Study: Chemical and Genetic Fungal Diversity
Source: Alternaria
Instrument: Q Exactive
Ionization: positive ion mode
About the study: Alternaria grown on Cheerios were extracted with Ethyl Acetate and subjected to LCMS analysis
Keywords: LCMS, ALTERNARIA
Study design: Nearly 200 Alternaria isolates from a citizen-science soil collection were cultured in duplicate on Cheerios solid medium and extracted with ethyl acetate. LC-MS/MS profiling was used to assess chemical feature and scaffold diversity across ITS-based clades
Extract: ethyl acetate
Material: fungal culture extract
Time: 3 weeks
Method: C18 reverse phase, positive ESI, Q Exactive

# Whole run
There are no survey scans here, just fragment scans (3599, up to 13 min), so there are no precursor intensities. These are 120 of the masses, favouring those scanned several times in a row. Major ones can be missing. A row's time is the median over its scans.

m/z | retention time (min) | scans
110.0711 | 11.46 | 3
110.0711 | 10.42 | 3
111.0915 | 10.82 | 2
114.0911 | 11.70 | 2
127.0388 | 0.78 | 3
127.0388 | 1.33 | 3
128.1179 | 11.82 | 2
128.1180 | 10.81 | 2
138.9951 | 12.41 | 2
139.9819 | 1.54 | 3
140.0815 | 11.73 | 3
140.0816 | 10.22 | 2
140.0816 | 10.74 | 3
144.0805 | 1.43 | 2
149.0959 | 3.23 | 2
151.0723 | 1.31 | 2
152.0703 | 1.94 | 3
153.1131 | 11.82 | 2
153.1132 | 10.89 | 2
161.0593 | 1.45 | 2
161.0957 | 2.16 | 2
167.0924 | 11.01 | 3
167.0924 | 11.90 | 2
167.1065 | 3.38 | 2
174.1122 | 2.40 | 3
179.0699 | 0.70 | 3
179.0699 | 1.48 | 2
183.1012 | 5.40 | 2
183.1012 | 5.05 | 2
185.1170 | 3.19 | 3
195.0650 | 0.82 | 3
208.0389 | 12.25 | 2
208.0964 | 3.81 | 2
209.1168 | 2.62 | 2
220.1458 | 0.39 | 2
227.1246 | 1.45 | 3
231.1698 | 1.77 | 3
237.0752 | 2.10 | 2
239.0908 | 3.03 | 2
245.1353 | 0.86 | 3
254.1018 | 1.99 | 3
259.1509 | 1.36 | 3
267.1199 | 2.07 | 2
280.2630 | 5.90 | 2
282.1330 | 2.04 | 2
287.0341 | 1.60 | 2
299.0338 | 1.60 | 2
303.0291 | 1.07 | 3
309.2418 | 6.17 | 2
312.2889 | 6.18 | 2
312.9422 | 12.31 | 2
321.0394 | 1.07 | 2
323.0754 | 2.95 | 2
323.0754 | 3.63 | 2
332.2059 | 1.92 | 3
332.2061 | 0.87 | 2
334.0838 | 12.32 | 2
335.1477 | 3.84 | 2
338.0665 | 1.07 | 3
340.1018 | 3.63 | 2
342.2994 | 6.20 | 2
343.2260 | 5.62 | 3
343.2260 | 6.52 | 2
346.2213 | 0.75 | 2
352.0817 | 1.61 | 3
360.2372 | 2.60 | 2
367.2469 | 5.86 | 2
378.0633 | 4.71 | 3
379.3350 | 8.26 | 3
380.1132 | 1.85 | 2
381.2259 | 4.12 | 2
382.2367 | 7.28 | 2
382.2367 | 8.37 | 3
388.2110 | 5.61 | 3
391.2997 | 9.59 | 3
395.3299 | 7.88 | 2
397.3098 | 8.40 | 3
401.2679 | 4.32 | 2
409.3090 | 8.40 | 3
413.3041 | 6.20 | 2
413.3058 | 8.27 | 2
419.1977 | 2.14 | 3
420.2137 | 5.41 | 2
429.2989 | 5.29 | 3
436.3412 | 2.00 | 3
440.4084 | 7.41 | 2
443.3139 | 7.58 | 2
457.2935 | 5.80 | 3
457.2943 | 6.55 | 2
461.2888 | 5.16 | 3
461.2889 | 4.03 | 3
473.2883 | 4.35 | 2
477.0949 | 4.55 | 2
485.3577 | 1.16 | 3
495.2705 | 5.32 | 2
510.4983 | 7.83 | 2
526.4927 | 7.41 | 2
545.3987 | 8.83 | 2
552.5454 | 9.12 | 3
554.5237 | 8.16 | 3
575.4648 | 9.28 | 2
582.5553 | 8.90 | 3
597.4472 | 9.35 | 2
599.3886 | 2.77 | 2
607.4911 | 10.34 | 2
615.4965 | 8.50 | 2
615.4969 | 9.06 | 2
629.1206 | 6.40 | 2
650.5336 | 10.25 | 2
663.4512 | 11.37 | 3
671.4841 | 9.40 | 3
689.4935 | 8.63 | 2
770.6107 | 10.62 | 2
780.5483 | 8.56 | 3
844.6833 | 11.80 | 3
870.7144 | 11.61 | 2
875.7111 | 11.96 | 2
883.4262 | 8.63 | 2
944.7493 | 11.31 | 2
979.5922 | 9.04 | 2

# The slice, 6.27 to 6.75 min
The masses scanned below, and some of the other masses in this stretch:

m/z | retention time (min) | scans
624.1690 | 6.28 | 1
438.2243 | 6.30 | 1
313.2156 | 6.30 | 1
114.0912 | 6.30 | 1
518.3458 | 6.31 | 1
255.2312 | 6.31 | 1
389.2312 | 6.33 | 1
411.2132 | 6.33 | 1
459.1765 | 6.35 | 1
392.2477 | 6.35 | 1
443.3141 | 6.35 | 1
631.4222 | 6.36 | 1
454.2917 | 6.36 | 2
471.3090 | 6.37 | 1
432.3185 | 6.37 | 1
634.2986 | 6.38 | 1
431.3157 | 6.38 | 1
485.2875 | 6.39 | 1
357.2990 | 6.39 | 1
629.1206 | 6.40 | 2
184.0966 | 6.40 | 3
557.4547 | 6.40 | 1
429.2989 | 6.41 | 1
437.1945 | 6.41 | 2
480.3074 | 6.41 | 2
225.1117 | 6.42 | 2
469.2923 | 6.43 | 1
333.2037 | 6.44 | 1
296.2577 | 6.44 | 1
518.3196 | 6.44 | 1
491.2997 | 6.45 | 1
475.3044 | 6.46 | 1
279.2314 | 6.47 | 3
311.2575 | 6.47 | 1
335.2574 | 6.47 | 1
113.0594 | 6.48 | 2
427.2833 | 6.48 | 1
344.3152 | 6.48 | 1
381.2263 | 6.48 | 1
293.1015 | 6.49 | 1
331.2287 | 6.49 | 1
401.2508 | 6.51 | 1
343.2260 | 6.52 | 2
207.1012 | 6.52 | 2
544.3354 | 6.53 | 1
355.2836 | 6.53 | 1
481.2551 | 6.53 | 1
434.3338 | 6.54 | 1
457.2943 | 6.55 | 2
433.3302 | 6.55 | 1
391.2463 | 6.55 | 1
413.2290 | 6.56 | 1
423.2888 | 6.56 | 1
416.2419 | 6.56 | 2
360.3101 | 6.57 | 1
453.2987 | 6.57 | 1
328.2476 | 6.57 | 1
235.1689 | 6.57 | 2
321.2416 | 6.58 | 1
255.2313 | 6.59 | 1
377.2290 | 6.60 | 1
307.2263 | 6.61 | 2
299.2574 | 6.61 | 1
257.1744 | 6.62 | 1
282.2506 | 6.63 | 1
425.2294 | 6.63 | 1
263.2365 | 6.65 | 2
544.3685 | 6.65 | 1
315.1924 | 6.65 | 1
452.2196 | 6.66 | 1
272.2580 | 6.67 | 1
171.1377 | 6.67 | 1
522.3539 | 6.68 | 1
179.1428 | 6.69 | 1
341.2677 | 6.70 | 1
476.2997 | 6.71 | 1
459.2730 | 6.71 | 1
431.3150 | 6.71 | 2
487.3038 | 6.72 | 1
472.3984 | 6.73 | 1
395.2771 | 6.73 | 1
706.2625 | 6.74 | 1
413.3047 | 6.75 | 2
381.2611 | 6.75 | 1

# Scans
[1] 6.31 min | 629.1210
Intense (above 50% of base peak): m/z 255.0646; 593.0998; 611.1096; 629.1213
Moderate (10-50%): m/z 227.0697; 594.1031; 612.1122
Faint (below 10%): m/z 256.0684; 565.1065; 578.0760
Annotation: Best formula C21H24ClF3N6O11 as [M+H]+; not identified further.
Annotated peaks:
  565.1065 C19H23ClFN6O11+
  593.0998 C21H21ClF3N6O9+
  611.1096 C21H23ClF3N6O10+
  629.1213 C21H25ClF3N6O11+ precursor

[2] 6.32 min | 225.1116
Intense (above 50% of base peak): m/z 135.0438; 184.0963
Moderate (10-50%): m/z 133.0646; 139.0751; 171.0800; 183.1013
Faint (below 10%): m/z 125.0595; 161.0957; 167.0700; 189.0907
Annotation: Ion C12H17O4+, likely [M+H]+ of C12H16O4; structure open. (p = 0.95).
Annotated peaks:
  125.0595 C7H9O2+
  133.0646 C9H9O+
  135.0438 C8H7O2+
  139.0751 C8H11O2+
  161.0957 C11H13O+
  167.0700 C9H11O3+
  171.0800 C12H11O+
  183.1013 C10H15O3+
  189.0907 C12H13O2+

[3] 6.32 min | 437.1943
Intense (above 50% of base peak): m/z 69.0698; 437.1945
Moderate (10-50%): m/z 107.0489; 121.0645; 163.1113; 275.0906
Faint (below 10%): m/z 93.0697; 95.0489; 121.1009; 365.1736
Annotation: Tentative composition C26H29O6+. (p = 0.56).
Annotated peaks:
  69.0698 C5H9+
  93.0697 C7H9+
  95.0489 C6H7O+
  107.0489 C7H7O+
  121.0645 C8H9O+
  163.1113 C11H15O+
  275.0906 C15H15O5+
  365.1736 C23H25O4+
  437.1945 C26H29O6+ precursor

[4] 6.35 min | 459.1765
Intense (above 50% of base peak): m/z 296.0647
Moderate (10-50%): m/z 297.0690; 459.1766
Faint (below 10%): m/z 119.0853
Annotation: Ion C26H28NaO6+, likely [M+Na]+ of C26H28O6; structure open. (p = 0.85).
Annotated peaks:
  119.0853 C9H11+
  296.0647 C15H13NaO5+•
  459.1766 C26H28NaO6+ precursor

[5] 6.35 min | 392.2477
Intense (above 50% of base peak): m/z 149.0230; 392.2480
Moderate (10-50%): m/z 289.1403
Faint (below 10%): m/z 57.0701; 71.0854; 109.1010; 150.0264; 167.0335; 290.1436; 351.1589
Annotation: Ion C21H36NaO5+, likely [M+Na]+ of C21H36O5; structure open. What was isolated is the M+1 isotope of that ion. (p = 0.82)

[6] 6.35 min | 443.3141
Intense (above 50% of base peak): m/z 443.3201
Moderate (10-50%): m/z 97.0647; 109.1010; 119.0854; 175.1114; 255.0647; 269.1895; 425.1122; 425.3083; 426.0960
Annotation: Fragments with one fitting formula: 119.0854 C9H11+, 109.1010 C8H13+, 97.0647 C6H9O+. No formula scored well. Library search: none.

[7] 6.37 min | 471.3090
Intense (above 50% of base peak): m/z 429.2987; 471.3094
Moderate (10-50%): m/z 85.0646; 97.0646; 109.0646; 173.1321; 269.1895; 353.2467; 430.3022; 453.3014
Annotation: Ion C29H43O5+, likely [M+H]+ of C29H42O5; structure open. A better scan would help confirm this. (p = 0.85).
Annotated peaks:
  85.0646 C5H9O+
  97.0646 C6H9O+
  109.0646 C7H9O+
  173.1321 C13H17+
  269.1895 C19H25O+
  353.2467 C24H33O2+
  429.2987 C27H41O4+
  471.3094 C29H43O5+ precursor

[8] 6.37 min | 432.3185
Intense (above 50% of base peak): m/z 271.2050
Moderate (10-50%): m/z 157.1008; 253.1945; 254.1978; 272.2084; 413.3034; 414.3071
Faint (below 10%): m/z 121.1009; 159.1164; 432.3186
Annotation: Ion C27H43O4+, likely [M+H]+ of C27H42O4; structure open. What was isolated is the M+1 isotope of that ion. (p = 0.87)

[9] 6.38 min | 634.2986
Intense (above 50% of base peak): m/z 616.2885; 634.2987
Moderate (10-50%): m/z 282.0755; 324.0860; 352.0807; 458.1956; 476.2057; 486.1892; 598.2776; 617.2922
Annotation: Precursor loses H2O to 616.2885, 2 H2O to 598.2776. No formula scored well. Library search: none.

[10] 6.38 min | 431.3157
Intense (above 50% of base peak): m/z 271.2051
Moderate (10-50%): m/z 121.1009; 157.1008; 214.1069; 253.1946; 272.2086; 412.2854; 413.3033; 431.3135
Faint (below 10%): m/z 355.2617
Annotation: Ion C27H43O4+, likely [M+H]+ of C27H42O4; structure open. (p = 0.97).
Annotated peaks:
  157.1008 C12H13+
  253.1946 C19H25+
  271.2051 C19H27O+
  355.2617 C24H35O2+
  413.3033 C27H41O3+
  431.3135 C27H43O4+ precursor

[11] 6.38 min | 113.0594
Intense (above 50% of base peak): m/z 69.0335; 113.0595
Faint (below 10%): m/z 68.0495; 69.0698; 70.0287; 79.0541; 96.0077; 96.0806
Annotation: The ion is C6H9O2+. (p = 1.00).
Annotated peaks:
  69.0335 C4H5O+
  69.0698 C5H9+
  113.0595 C6H9O2+ precursor
Possible structures for C6H10O3 [M+H-H2O]+ (probability):
  (Hydroxyethyl)methacrylate, C=C(C)C(=O)OCCO: 39%
  not listed: 61%

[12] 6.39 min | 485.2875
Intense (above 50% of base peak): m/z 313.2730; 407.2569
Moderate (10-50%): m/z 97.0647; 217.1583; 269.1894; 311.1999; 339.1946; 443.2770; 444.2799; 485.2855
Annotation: Tentatively the lipid LPG 16:0 (C22H45O9P, [M+H]+). (p = 0.52).
Annotated peaks:
  97.0647 C6H9O+
  217.1583 C15H21O+
  313.2730 C19H37O3+
  443.2770 C20H44O8P+
  485.2855 C22H46O9P+ precursor

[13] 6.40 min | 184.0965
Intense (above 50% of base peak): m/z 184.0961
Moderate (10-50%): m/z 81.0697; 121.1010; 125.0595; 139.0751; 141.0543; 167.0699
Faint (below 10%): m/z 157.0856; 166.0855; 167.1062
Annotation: Ion C9H14NO3+, likely [M+H]+ of C9H13NO3; structure open. (p = 0.93).
Annotated peaks:
  81.0697 C6H9+
  125.0595 C7H9O2+
  139.0751 C8H11O2+
  141.0543 C7H9O3+
  157.0856 C8H13O3+
  166.0855 C9H12NO2+
  167.0699 C9H11O3+
  184.0961 C9H14NO3+ precursor
Possible structures for C9H13NO3 [M+H]+ (probability):
  3-Aipta, CC(=O)C1=C(O)C(C(C)C)NC1=O: 20%
  not listed: 80%

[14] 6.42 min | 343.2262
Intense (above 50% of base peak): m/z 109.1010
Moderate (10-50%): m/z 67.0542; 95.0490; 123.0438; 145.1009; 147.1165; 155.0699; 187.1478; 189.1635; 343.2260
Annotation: The ion is C22H31O3+. (p = 1.00). Likely class: Prenol lipids.
Annotated peaks:
  67.0542 C5H7+
  95.0490 C6H7O+
  109.1010 C8H13+
  123.0438 C7H7O2+
  145.1009 C11H13+
  147.1165 C11H15+
  155.0699 C8H11O3+
  187.1478 C14H19+
  189.1635 C14H21+
  343.2260 C22H31O3+ precursor

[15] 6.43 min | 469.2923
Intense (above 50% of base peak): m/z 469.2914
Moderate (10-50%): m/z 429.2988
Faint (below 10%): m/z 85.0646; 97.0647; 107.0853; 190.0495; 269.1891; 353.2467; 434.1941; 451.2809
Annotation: Precursor loses H2O to 451.2809. Fragments with one fitting formula: 107.0853 C8H11+, 97.0647 C6H9O+, 85.0646 C5H9O+. No formula scored well. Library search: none.

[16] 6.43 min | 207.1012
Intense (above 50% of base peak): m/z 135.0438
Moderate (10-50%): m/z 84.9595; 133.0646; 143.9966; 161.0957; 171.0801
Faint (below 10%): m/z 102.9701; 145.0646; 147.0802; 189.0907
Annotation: The ion is C12H15O3+. (p = 0.99).
Annotated peaks:
  133.0646 C9H9O+
  135.0438 C8H7O2+
  145.0646 C10H9O+
  147.0802 C10H11O+
  161.0957 C11H13O+
  171.0801 C12H11O+
  189.0907 C12H13O2+

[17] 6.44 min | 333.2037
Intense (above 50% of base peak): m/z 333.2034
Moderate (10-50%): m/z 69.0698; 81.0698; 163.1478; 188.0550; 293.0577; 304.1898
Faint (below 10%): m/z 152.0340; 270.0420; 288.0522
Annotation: Tentative composition C18H30NaO4+. A better scan would help confirm this.

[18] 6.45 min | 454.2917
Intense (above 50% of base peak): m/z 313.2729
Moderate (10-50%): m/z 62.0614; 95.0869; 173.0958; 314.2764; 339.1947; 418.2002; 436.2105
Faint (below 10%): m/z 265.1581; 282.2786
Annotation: lysophosphatidylethanolamine; LPE 16:0; C21H44NO7P; [M+H]+.
Annotated peaks:
  173.0958 C12H13O+
  282.2786 C18H36NO+
  313.2729 C19H37O3+
  339.1947 C18H30NO3P+•

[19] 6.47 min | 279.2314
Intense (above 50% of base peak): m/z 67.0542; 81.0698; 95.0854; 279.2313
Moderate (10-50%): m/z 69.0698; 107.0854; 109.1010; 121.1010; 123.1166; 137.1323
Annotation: The ion is C18H31O2+. (p = 1.00).
Annotated peaks:
  67.0542 C5H7+
  69.0698 C5H9+
  81.0698 C6H9+
  95.0854 C7H11+
  107.0854 C8H11+
  109.1010 C8H13+
  123.1166 C9H15+
  137.1323 C10H17+
  279.2313 C18H31O2+ precursor

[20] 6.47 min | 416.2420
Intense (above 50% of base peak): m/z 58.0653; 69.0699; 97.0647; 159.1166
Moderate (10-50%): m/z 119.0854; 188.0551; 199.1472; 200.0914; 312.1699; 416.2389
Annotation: Ion C24H34NO5+, likely [M+H]+ of C24H33NO5; structure open. (p = 0.90).
Annotated peaks:
  58.0653 C3H8N+
  69.0699 C5H9+
  97.0647 C6H9O+
  119.0854 C9H11+
  159.1166 C12H15+
  188.0551 C7H10NO5+
  199.1472 C15H19+
  200.0914 C9H14NO4+
  416.2389 C24H34NO5+ precursor

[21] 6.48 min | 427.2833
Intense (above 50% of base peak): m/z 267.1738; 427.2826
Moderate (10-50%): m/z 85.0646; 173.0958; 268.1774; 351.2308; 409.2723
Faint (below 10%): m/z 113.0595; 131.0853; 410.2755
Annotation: The ion is C27H39O4+. (p = 0.99).
Annotated peaks:
  85.0646 C5H9O+
  113.0595 C6H9O2+
  131.0853 C10H11+
  173.0958 C12H13O+
  267.1738 C19H23O+
  351.2308 C24H31O2+
  409.2723 C27H37O3+
  427.2826 C27H39O4+ precursor

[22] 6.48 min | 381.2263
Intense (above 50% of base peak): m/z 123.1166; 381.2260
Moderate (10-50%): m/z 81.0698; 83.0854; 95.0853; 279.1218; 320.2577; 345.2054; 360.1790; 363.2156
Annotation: Tentative composition C21H33O6+. (p = 0.59).
Annotated peaks:
  81.0698 C6H9+
  83.0854 C6H11+
  95.0853 C7H11+
  123.1166 C9H15+
  279.1218 C15H19O5+
  345.2054 C21H29O4+
  363.2156 C21H31O5+
  381.2260 C21H33O6+ precursor

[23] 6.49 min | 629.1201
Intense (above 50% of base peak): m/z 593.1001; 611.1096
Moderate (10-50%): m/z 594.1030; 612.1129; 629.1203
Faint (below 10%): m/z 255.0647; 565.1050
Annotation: Best formula C22H22F2N8O10S as [M+H]+; not identified further.
Annotated peaks:
  565.1050 C21H19F2N8O7S+
  593.1001 C22H19F2N8O8S+
  611.1096 C22H21F2N8O9S+
  629.1203 C22H23F2N8O10S+ precursor

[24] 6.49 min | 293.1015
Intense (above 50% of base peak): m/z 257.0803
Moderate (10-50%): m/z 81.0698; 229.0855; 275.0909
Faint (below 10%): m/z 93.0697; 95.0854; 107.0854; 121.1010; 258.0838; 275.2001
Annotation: [M+H]+ of C15H16O6; a weak lead is Altenuene, COc1cc(O)c2c(c1)C1=CC(O)C(O)CC1(C)OC2=O or something close to it. (p = 0.66).
Annotated peaks:
  81.0698 C6H9+
  93.0697 C7H9+
  95.0854 C7H11+
  107.0854 C8H11+
  229.0855 C14H13O3+
  257.0803 C15H13O4+
  275.0909 C15H15O5+
Possible structures for C15H16O6 [M+H]+ (probability):
  Altenuene, COc1cc(O)c2c(c1)C1=CC(O)C(O)CC1(C)OC2=O: 33%
  not listed: 67%

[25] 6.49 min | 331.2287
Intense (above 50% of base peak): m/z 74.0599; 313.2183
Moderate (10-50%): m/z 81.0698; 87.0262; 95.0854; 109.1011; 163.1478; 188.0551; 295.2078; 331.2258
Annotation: Tentative composition C21H31O3+.

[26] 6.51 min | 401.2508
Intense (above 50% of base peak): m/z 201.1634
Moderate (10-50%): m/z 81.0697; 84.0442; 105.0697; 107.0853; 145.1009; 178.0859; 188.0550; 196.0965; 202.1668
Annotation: The ion is C24H34NO4+. What was isolated is the M+1 isotope of that ion. (p = 0.96)

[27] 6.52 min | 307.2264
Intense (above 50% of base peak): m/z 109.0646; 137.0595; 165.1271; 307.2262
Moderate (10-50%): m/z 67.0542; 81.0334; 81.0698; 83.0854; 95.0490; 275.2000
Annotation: The ion is C19H31O3+. (p = 1.00).
Annotated peaks:
  67.0542 C5H7+
  81.0334 C5H5O+
  81.0698 C6H9+
  83.0854 C6H11+
  95.0490 C6H7O+
  109.0646 C7H9O+
  137.0595 C8H9O2+
  165.1271 C11H17O+
  275.2000 C18H27O2+
  307.2262 C19H31O3+ precursor

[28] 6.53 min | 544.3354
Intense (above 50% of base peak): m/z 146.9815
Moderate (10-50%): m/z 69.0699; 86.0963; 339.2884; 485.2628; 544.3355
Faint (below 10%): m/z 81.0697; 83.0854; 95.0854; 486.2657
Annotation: Probably LPC 18:1, C26H52NO7P, as [M+Na]+. (p = 0.90).
Annotated peaks:
  69.0699 C5H9+
  81.0697 C6H9+
  83.0854 C6H11+
  86.0963 C5H12N+
  95.0854 C7H11+
  146.9815 C2H5NaO4P+
  339.2884 C21H39O3+
  485.2628 C23H43NaO7P+
  544.3355 C26H52NNaO7P+ precursor

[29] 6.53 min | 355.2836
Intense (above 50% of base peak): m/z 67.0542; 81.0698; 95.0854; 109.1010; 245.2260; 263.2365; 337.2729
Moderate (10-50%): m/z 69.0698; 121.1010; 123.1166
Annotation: Ion C21H39O4+, likely [M+H]+ of C21H38O4; structure open. (p = 0.97).
Annotated peaks:
  67.0542 C5H7+
  69.0698 C5H9+
  81.0698 C6H9+
  95.0854 C7H11+
  109.1010 C8H13+
  123.1166 C9H15+
  245.2260 C18H29+
  263.2365 C18H31O+
  337.2729 C21H37O3+

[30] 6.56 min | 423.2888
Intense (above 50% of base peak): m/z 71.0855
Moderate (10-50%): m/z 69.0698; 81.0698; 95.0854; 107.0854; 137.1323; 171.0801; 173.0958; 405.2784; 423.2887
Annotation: The ion is C28H39O3+. (p = 1.00).
Annotated peaks:
  69.0698 C5H9+
  71.0855 C5H11+
  81.0698 C6H9+
  95.0854 C7H11+
  107.0854 C8H11+
  137.1323 C10H17+
  171.0801 C12H11O+
  173.0958 C12H13O+
  405.2784 C28H37O2+
  423.2887 C28H39O3+ precursor

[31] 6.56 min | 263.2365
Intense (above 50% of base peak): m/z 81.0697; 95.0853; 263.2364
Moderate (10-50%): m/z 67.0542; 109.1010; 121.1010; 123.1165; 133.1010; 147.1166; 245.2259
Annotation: The ion is C18H31O+. (p = 1.00).
Annotated peaks:
  67.0542 C5H7+
  81.0697 C6H9+
  95.0853 C7H11+
  109.1010 C8H13+
  123.1165 C9H15+
  133.1010 C10H13+
  147.1166 C11H15+
  245.2259 C18H29+
  263.2364 C18H31O+ precursor

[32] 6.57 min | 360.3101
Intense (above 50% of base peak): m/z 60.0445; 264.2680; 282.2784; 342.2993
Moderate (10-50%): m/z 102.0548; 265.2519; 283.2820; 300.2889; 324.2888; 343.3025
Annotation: [M+H]+ of Cer 20:0;O3, C20H41NO4; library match, given at the level the spectrum supports.
Annotated peaks:
  60.0445 C2H6NO+
  102.0548 C4H8NO2+
  264.2680 C18H34N+
  265.2519 C18H33O+
  282.2784 C18H36NO+
  300.2889 C18H38NO2+
  324.2888 C20H38NO2+
  342.2993 C20H40NO3+

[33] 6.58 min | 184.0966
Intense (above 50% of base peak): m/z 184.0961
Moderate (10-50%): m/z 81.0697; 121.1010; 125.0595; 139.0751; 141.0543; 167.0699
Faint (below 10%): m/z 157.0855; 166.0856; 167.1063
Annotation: The ion is C9H14NO3+. (p = 1.00).
Annotated peaks:
  81.0697 C6H9+
  125.0595 C7H9O2+
  139.0751 C8H11O2+
  141.0543 C7H9O3+
  157.0855 C8H13O3+
  166.0856 C9H12NO2+
  167.0699 C9H11O3+
  184.0961 C9H14NO3+ precursor

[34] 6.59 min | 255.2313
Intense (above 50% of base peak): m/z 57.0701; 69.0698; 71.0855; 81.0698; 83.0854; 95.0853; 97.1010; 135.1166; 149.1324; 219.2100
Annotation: The ion is C16H31O2+. (p = 1.00).
Annotated peaks:
  57.0701 C4H9+
  69.0698 C5H9+
  71.0855 C5H11+
  81.0698 C6H9+
  83.0854 C6H11+
  95.0853 C7H11+
  97.1010 C7H13+
  135.1166 C10H15+
  219.2100 C16H27+

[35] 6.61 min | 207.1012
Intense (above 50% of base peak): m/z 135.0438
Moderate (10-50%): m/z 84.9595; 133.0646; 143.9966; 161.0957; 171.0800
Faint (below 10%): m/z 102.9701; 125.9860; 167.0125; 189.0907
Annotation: The ion is C12H15O3+. (p = 0.99).
Annotated peaks:
  133.0646 C9H9O+
  135.0438 C8H7O2+
  161.0957 C11H13O+
  171.0800 C12H11O+
  189.0907 C12H13O2+

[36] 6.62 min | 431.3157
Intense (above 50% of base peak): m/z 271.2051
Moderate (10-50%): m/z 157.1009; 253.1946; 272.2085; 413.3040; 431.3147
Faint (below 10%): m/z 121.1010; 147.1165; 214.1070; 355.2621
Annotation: Ion C27H43O4+, likely [M+H]+ of C27H42O4; structure open. (p = 0.99).
Annotated peaks:
  147.1165 C11H15+
  157.1009 C12H13+
  253.1946 C19H25+
  271.2051 C19H27O+
  355.2621 C24H35O2+
  413.3040 C27H41O3+
  431.3147 C27H43O4+ precursor

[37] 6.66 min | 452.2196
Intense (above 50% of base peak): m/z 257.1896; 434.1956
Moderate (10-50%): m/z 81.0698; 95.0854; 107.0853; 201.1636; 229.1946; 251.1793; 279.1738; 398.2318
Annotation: Tentative composition C24H35ClNO5+. This ion alone may not settle the call. (p = 0.73).
Annotated peaks:
  81.0698 C6H9+
  95.0854 C7H11+
  107.0853 C8H11+
  201.1636 C15H21+
  229.1946 C17H25+
  251.1793 C19H23+
  257.1896 C18H25O+
  279.1738 C17H26ClN+•
  398.2318 C24H32NO4+

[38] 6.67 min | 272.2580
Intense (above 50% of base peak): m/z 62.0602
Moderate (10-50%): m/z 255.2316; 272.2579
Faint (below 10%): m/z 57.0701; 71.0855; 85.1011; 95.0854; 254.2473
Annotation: [M+H]+ of NAE 14:0, C16H33NO2 (rule-based lipid annotation).
Annotated peaks:
  57.0701 C4H9+
  62.0602 C2H8NO+
  71.0855 C5H11+
  85.1011 C6H13+
  95.0854 C7H11+
  254.2473 C16H32NO+
  255.2316 C16H31O2+
  272.2579 C16H34NO2+ precursor

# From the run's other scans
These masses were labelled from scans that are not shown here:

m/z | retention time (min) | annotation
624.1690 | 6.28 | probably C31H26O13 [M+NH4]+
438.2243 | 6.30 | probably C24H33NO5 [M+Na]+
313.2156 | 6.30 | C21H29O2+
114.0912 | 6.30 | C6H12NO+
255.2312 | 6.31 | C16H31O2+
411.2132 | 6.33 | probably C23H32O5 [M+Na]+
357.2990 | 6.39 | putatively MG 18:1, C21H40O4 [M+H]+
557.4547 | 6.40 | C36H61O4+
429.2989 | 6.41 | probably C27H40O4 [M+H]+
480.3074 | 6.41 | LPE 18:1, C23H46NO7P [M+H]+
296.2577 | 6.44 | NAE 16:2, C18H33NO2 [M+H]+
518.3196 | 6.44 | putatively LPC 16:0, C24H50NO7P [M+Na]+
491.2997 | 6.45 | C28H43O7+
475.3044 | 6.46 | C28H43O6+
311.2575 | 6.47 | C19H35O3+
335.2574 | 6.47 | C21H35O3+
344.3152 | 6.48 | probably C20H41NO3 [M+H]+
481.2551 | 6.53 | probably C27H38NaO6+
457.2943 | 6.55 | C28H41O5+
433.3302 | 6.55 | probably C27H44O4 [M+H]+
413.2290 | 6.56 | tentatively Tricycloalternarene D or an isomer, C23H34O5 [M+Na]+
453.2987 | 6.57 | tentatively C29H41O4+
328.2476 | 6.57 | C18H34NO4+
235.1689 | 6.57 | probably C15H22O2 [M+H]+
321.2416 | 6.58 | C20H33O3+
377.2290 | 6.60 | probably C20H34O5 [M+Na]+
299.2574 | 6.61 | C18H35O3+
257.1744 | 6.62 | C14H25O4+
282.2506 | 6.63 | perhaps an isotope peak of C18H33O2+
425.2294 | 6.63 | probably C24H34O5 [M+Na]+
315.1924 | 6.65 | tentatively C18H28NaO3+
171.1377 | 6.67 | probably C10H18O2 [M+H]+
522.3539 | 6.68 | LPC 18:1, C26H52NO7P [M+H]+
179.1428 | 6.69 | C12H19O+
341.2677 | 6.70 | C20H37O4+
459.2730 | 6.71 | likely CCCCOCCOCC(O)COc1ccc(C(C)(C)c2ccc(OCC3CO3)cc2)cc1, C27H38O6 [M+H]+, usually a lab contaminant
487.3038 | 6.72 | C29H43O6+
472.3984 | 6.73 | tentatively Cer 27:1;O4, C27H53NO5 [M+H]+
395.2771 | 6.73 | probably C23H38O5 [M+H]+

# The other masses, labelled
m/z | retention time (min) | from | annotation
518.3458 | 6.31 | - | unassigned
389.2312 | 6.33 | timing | probably [M+H]+ of the molecule that gives 411.2132 (C23H32O5)
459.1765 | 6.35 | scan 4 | probably C26H28O6 [M+Na]+
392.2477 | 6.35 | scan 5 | perhaps an isotope peak of C21H36NaO5+
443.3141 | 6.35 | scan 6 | unassigned
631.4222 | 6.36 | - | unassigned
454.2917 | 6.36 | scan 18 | LPE 16:0, C21H44NO7P [M+H]+
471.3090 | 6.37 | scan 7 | probably C29H42O5 [M+H]+
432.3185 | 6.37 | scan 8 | perhaps an isotope peak of C27H43O4+
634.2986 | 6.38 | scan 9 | unassigned
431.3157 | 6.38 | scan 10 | probably C27H42O4 [M+H]+
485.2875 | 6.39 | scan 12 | tentatively LPG 16:0, C22H45O9P [M+H]+
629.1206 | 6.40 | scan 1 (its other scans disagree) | probably C21H24ClF3N6O11 [M+H]+
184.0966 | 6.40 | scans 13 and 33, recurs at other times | probably C9H13NO3 [M+H]+ (perhaps background, or a peak's tail)
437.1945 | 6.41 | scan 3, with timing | probably [M+H]+ of the molecule that gives 459.1765 (C26H28O6)
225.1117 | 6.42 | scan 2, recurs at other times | probably C12H16O4 [M+H]+ (perhaps background, or a peak's tail)
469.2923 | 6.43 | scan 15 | unassigned
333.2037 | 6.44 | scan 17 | tentatively C18H30NaO4+
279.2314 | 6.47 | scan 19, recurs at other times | C18H31O2+ (perhaps background, or a peak's tail)
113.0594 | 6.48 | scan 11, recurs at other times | C6H9O2+ (perhaps background, or a peak's tail)
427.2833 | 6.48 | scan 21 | C27H39O4+
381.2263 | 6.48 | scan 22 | tentatively C21H33O6+
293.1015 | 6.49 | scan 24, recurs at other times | tentatively Altenuene or an isomer, C15H16O6 [M+H]+ (perhaps background, or a peak's tail)
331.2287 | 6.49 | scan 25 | tentatively C21H31O3+
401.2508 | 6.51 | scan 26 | perhaps an isotope peak of C24H34NO4+
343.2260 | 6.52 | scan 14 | C22H31O3+
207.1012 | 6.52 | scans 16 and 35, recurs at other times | C12H15O3+ (perhaps background, or a peak's tail)
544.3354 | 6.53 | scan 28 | likely LPC 18:1, C26H52NO7P [M+Na]+
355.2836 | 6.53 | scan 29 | probably C21H38O4 [M+H]+
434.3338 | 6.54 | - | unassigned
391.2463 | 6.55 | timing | probably [M+H]+ of the molecule that gives 413.2290 (tentatively Tricycloalternarene D or an isomer)
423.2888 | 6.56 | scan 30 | C28H39O3+
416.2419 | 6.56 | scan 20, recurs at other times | probably C24H33NO5 [M+H]+ (perhaps background, or a peak's tail)
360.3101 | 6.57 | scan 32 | putatively Cer 20:0;O3, C20H41NO4 [M+H]+
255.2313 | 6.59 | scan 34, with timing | probably [M+H-NH3]+ of the molecule that gives 272.2580 (NAE 14:0)
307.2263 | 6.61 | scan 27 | C19H31O3+
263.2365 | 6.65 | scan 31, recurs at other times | C18H31O+ (perhaps background, or a peak's tail)
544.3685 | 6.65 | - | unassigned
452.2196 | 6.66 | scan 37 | tentatively C24H35ClNO5+
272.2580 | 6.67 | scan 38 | NAE 14:0, C16H33NO2 [M+H]+
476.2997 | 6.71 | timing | probably [M+NH4]+ of the molecule that gives 459.2730 (C27H38O6), usually a lab contaminant
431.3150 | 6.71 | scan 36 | probably C27H42O4 [M+H]+
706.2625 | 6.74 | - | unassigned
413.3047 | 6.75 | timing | probably [M+H-H2O]+ of the molecule that gives 431.3150 (C27H42O4)
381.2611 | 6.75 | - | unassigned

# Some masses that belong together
- At 6.33 min, 2 masses probably come from one molecule, C23H32O5: 411.2132 [M+Na]+ and 389.2312 [M+H]+.
- At 6.35 min, 2 masses probably come from one molecule, C26H28O6: 459.1765 [M+Na]+ and 437.1945 [M+H]+.
- At 6.56 min, 2 masses probably come from one molecule, tentatively Tricycloalternarene D or an isomer (C23H34O5): 413.2290 [M+Na]+ and 391.2463 [M+H]+.
- At 6.67 min, 2 masses probably come from one molecule, NAE 14:0 (C16H33NO2): 272.2580 [M+H]+ and 255.2313 [M+H-NH3]+.
- At 6.71 min, 2 masses probably come from one molecule, likely CCCCOCCOCC(O)COc1ccc(C(C)(C)c2ccc(OCC3CO3)cc2)cc1 (C27H38O6), usually a lab contaminant: 459.2730 [M+H]+ and 476.2997 [M+NH4]+.
- At 6.71 min, 2 masses probably come from one molecule, C27H42O4: 431.3150 [M+H]+ and 413.3047 [M+H-H2O]+.